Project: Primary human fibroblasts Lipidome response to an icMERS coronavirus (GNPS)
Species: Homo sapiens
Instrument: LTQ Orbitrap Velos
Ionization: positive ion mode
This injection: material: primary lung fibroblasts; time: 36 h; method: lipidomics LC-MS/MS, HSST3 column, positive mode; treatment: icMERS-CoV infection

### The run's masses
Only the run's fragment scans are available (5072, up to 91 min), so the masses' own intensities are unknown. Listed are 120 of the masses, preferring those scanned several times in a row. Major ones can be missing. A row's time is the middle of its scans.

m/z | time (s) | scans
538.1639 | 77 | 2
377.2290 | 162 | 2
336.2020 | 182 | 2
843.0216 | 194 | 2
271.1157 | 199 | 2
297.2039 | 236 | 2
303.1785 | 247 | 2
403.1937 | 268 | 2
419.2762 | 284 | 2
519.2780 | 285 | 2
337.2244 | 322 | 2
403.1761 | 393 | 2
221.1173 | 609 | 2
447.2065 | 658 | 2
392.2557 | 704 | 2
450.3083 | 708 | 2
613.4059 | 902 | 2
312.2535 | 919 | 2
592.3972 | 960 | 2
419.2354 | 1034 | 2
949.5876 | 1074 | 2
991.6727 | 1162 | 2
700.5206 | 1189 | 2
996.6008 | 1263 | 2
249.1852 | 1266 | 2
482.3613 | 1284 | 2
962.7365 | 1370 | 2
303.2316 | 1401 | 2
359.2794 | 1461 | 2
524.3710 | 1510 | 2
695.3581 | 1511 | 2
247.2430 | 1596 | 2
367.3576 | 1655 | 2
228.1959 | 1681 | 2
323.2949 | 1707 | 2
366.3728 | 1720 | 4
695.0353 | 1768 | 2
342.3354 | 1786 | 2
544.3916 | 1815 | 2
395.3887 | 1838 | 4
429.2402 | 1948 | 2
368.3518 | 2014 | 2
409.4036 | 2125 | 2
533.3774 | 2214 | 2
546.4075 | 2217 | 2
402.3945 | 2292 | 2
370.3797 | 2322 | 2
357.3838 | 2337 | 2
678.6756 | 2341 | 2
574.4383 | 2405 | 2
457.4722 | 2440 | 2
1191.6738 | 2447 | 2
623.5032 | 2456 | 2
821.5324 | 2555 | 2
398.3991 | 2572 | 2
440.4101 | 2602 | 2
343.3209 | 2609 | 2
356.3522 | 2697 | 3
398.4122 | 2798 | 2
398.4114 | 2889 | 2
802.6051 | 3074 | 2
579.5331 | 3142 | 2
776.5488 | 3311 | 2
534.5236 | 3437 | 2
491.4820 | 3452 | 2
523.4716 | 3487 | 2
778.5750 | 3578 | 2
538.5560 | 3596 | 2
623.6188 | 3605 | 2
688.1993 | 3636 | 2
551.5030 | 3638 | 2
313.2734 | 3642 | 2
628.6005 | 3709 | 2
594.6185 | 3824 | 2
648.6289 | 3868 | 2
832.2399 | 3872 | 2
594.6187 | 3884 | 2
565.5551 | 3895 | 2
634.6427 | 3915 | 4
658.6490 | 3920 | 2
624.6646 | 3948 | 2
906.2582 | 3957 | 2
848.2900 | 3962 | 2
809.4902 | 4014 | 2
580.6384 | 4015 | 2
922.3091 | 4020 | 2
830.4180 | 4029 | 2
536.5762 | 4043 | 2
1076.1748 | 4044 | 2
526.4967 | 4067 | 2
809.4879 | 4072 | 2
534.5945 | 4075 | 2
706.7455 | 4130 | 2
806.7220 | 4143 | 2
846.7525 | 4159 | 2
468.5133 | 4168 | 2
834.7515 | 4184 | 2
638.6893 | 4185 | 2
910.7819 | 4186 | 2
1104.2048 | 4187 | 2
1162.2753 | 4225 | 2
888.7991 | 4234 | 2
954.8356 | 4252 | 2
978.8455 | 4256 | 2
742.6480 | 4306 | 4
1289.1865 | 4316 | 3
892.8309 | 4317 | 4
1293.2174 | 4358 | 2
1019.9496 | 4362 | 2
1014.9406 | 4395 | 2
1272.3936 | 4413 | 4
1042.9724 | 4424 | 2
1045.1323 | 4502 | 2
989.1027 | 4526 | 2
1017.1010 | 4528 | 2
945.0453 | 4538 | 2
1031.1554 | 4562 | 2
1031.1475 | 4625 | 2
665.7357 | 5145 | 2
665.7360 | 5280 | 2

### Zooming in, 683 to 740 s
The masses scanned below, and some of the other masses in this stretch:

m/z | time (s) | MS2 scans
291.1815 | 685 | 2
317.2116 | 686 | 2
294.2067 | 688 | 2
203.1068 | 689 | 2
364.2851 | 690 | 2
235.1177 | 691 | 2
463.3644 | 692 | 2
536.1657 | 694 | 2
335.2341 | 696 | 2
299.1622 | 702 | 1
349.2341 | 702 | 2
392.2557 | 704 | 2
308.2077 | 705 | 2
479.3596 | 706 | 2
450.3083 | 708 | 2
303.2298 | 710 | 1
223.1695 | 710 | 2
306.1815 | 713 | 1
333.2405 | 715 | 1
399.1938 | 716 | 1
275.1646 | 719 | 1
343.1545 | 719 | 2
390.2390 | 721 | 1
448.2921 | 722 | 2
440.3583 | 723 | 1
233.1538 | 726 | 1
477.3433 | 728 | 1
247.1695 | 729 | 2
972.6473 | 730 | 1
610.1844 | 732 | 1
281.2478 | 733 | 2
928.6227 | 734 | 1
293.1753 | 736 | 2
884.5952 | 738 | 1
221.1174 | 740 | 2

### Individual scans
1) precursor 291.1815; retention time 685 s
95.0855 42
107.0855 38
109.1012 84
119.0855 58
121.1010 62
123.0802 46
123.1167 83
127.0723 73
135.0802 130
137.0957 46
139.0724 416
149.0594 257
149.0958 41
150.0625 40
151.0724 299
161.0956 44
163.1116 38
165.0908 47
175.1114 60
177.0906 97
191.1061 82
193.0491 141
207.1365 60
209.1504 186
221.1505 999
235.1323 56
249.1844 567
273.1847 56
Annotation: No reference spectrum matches. No confident formula. Small ions: 123.1167 C9H15+, 121.1010 C9H13+, 119.0855 C9H11+, 109.1012 C8H13+.

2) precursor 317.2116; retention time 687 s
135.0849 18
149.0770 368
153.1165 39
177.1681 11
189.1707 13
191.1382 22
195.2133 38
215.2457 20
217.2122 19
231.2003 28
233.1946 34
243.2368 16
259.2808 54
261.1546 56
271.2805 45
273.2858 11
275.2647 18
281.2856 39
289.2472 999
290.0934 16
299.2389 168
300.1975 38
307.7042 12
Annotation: Ion formula C20H29O3+; adduct and structure open. A better scan would help confirm this. Some main peaks are unassigned, so the spectrum may be mixed.

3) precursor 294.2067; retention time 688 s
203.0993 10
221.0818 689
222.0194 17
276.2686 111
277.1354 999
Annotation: Best ion formula, uncertain: C17H28NO3+. Some main peaks are unassigned, so the spectrum may be mixed.

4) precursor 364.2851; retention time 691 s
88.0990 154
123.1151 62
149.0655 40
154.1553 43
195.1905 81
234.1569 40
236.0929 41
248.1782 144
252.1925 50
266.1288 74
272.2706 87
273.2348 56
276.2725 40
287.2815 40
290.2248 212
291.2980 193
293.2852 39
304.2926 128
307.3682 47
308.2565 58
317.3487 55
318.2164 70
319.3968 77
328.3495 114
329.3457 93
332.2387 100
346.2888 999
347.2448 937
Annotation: Best ion formula, uncertain: C22H38NO3+.

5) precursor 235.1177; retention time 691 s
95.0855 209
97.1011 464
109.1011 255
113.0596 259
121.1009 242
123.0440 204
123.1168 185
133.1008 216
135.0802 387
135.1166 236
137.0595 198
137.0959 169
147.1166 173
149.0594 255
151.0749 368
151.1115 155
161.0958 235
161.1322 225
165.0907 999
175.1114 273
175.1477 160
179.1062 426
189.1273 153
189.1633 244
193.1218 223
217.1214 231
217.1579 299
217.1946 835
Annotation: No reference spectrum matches. No confident formula. Small ions: 97.1011 C7H13+, 95.0855 C7H11+.

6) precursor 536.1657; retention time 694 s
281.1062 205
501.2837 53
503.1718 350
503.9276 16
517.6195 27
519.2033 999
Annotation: Reads as siloxane background ion. A better scan would help confirm this.

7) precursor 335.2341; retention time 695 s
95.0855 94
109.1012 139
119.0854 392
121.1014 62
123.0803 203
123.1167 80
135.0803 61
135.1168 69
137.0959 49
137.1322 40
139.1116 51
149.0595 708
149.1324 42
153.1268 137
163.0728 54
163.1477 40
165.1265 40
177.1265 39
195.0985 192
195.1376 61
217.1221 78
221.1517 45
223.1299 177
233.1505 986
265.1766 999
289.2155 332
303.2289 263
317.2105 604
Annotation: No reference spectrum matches. No confident formula. Small ions: 135.1168 C10H15+, 123.1167 C9H15+, 121.1014 C9H13+, 119.0854 C9H11+, 109.1012 C8H13+, 95.0855 C7H11+.

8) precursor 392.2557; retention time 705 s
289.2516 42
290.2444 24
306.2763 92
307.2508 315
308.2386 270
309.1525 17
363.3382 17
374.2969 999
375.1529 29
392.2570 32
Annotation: Ion formula C21H34N3O4+; adduct and structure open. A better scan would help confirm this. Some main peaks are unassigned, so the spectrum may be mixed.

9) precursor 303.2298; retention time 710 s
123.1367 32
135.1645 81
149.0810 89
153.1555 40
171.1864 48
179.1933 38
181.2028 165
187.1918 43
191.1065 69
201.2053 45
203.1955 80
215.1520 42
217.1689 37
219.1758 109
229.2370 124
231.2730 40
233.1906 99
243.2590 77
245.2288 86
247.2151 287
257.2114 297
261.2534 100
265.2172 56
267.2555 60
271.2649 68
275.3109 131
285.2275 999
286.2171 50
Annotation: Best ion formula, uncertain: C18H32NaO2+. Another ion of the same compound would help confirm this. Some main peaks are unassigned, so the spectrum may be mixed.

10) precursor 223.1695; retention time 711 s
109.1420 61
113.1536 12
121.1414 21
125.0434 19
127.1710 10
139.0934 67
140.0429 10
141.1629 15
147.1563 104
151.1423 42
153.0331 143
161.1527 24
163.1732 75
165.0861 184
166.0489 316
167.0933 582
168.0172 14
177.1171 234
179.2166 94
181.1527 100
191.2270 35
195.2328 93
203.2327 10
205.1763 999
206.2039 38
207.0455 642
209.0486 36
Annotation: Ion formula C14H23O2+; adduct and structure open. A better scan would help confirm this. Some main peaks are unassigned, so the spectrum may be mixed.

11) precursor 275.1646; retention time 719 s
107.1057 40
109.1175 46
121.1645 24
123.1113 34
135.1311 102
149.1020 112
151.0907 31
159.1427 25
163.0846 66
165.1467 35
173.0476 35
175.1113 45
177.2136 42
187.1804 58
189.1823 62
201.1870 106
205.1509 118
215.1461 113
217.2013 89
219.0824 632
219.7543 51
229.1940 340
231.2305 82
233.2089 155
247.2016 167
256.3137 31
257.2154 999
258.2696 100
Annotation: Best ion formula, uncertain: C17H23O3+. A better scan would help confirm this. Some main peaks are unassigned, so the spectrum may be mixed.

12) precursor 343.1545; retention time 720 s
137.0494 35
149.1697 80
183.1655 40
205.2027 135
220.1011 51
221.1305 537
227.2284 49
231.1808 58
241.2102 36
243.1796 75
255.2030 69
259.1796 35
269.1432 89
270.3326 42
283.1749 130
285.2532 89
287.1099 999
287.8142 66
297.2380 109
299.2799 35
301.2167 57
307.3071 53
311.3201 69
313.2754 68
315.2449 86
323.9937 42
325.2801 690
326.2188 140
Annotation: Best ion formula, uncertain: C20H23O5+. Some main peaks are unassigned, so the spectrum may be mixed.

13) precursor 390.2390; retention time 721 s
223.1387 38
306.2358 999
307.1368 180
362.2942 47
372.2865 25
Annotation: Best ion formula, uncertain: C21H32N3O4+. A better scan would help confirm this. Some main peaks are unassigned, so the spectrum may be mixed.

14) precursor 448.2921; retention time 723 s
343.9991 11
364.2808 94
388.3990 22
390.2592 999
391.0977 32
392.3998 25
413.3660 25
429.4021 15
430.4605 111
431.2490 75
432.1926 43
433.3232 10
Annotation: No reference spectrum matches. Tentative formulas, best first: C22H42NO8+ 0.08.

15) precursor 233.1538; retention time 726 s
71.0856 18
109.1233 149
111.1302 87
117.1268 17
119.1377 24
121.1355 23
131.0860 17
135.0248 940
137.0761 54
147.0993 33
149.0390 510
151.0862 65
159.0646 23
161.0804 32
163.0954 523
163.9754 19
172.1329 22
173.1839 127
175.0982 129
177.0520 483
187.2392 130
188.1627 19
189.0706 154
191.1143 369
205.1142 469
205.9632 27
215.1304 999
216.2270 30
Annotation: Best ion formula, uncertain: C15H21O2+. A better scan would help confirm this. Some main peaks are unassigned, so the spectrum may be mixed.

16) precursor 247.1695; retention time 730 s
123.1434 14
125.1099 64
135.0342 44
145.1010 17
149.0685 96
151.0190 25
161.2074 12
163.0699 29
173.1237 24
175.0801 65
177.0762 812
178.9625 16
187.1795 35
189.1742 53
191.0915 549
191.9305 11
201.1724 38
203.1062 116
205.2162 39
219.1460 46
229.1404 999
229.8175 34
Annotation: Ion formula C16H23O2+; adduct and structure open. A better scan would help confirm this. Some main peaks are unassigned, so the spectrum may be mixed.

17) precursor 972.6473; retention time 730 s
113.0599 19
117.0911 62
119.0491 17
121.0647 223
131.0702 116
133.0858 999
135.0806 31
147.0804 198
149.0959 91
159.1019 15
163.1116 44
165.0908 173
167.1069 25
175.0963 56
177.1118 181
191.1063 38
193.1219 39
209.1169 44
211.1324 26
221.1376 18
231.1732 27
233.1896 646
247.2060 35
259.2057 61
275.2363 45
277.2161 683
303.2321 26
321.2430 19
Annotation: Likely formula C48H90O18 ([M+NH4]+, ion C48H94NO18+).
Peak assignments:
277.2161 = C18H29O2+
275.2363 = C19H31O+
259.2057 = C18H27O+
233.1896 = C16H25O+
209.1169 = C12H17O3+
177.1118 = C8H17O4+
175.0963 = C8H15O4+
165.0908 = C10H13O2+
163.1116 = C11H15O+
149.0959 = C10H13O+
147.0804 = C10H11O+
133.0858 = C6H13O3+
131.0702 = C6H11O3+
121.0647 = C8H9O+
117.0911 = C6H13O2+
Chance of each structure for C48H90O18 [M+NH4]+:
CC(C)(C)CC(C)(C)c1ccc(OCCOCCOCCOCCOCCOCCOCCOCCOCCOCCOCCOCCOCCOCCOCCOCCOCCO)cc1 0.20
CCCCCCCCc1ccc(OCCOCCOCCOCCOCCOCCOCCOCCOCCOCCOCCOCCOCCOCCOCCOCCOCCO)cc1 0.18
not listed 0.62

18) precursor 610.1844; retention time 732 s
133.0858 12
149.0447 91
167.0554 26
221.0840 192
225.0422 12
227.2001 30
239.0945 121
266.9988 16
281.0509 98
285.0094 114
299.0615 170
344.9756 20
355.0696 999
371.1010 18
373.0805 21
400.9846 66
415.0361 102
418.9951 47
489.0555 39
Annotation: Reads as siloxane background ion.

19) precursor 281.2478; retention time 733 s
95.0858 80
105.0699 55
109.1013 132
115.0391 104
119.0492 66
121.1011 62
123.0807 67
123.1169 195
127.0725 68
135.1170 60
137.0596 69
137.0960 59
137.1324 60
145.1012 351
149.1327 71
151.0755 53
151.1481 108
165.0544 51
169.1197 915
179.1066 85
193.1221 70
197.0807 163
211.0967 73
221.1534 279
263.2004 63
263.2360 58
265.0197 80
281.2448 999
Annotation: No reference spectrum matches. No confident formula. Small ions: 151.1481 C11H19+, 149.1327 C11H17+, 137.1324 C10H17+, 135.1170 C10H15+, 123.1169 C9H15+, 123.0807 C8H11O+, 121.1011 C9H13+, 109.1013 C8H13+, 95.0858 C7H11+.

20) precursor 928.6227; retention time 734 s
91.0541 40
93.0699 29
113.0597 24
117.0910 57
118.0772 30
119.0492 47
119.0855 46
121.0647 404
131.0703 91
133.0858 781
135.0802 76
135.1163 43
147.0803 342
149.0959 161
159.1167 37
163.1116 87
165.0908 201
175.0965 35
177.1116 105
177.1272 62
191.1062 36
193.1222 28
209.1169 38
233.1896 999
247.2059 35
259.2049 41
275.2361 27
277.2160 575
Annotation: Likely formula C46H86O17 ([M+NH4]+, ion C46H90NO17+).
Peak assignments:
277.2160 = C18H29O2+
259.2049 = C18H27O+
233.1896 = C16H25O+
177.1272 = C12H17O+
177.1116 = C8H17O4+
165.0908 = C10H13O2+
163.1116 = C11H15O+
149.0959 = C10H13O+
147.0803 = C10H11O+
135.1163 = C10H15+
135.0802 = C9H11O+
133.0858 = C6H13O3+
131.0703 = C6H11O3+
121.0647 = C8H9O+
119.0855 = C9H11+
119.0492 = C8H7O+
117.0910 = C6H13O2+
Chance of each structure for C46H86O17 [M+NH4]+:
CC(C)(C)CC(C)(C)c1ccc(OCCOCCOCCOCCOCCOCCOCCOCCOCCOCCOCCOCCOCCOCCOCCOCCO)cc1 0.27
CCCCCCCCc1ccc(OCCOCCOCCOCCOCCOCCOCCOCCOCCOCCOCCOCCOCCOCCOCCOCCO)cc1 0.13
not listed 0.60

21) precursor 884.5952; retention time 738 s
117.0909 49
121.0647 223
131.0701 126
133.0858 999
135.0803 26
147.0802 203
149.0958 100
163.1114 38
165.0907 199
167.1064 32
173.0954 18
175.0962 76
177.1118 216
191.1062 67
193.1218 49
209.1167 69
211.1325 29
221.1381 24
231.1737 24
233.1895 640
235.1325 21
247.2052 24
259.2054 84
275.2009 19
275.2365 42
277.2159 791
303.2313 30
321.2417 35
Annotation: Likely formula C44H82O16 ([M+NH4]+, ion C44H86NO16+).
Peak assignments:
277.2159 = C18H29O2+
275.2365 = C19H31O+
259.2054 = C18H27O+
233.1895 = C16H25O+
209.1167 = C12H17O3+
193.1218 = C12H17O2+
191.1062 = C12H15O2+
177.1118 = C8H17O4+
175.0962 = C8H15O4+
165.0907 = C10H13O2+
149.0958 = C10H13O+
147.0802 = C10H11O+
133.0858 = C6H13O3+
131.0701 = C6H11O3+
121.0647 = C8H9O+
117.0909 = C6H13O2+
Chance of each structure for C44H82O16 [M+NH4]+:
CC(C)(C)CC(C)(C)c1ccc(OCCOCCOCCOCCOCCOCCOCCOCCOCCOCCOCCOCCOCCOCCOCCO)cc1 0.31
CCCCCCCCc1ccc(OCCOCCOCCOCCOCCOCCOCCOCCOCCOCCOCCOCCOCCOCCOCCO)cc1 0.12
not listed 0.57

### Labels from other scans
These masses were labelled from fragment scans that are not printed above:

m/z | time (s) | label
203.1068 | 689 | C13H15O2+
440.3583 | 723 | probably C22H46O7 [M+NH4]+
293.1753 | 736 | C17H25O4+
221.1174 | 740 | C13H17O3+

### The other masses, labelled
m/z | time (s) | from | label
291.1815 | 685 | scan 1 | no label
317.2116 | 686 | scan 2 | probably C20H29O3+ (the spectrum may be mixed)
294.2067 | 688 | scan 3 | tentatively C17H28NO3+ (the spectrum may be mixed)
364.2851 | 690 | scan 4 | tentatively C22H38NO3+
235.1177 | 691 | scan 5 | no label
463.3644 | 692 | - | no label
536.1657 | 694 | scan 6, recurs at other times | probably a siloxane background ion (perhaps background, or a peak's tail)
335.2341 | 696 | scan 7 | no label
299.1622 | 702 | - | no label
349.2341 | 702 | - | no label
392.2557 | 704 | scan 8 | probably C21H34N3O4+ (the spectrum may be mixed)
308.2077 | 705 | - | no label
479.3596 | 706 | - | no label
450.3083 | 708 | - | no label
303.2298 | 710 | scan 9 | tentatively C18H32NaO2+ (the spectrum may be mixed)
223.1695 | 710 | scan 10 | probably C14H23O2+ (the spectrum may be mixed)
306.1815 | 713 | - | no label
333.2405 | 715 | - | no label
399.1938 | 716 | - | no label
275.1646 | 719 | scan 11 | tentatively C17H23O3+ (the spectrum may be mixed)
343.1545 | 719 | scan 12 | tentatively C20H23O5+ (the spectrum may be mixed)
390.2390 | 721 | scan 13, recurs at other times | tentatively C21H32N3O4+ (the spectrum may be mixed) (perhaps background, or a peak's tail)
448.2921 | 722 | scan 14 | no label
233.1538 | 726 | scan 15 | tentatively C15H21O2+ (the spectrum may be mixed)
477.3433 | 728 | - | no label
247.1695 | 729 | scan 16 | probably C16H23O2+ (the spectrum may be mixed)
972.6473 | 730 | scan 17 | probably C48H90O18 [M+NH4]+
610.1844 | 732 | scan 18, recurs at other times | probably a siloxane background ion (perhaps background, or a peak's tail)
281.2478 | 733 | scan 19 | no label
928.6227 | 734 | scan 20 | probably C46H86O17 [M+NH4]+
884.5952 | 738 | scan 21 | probably C44H82O16 [M+NH4]+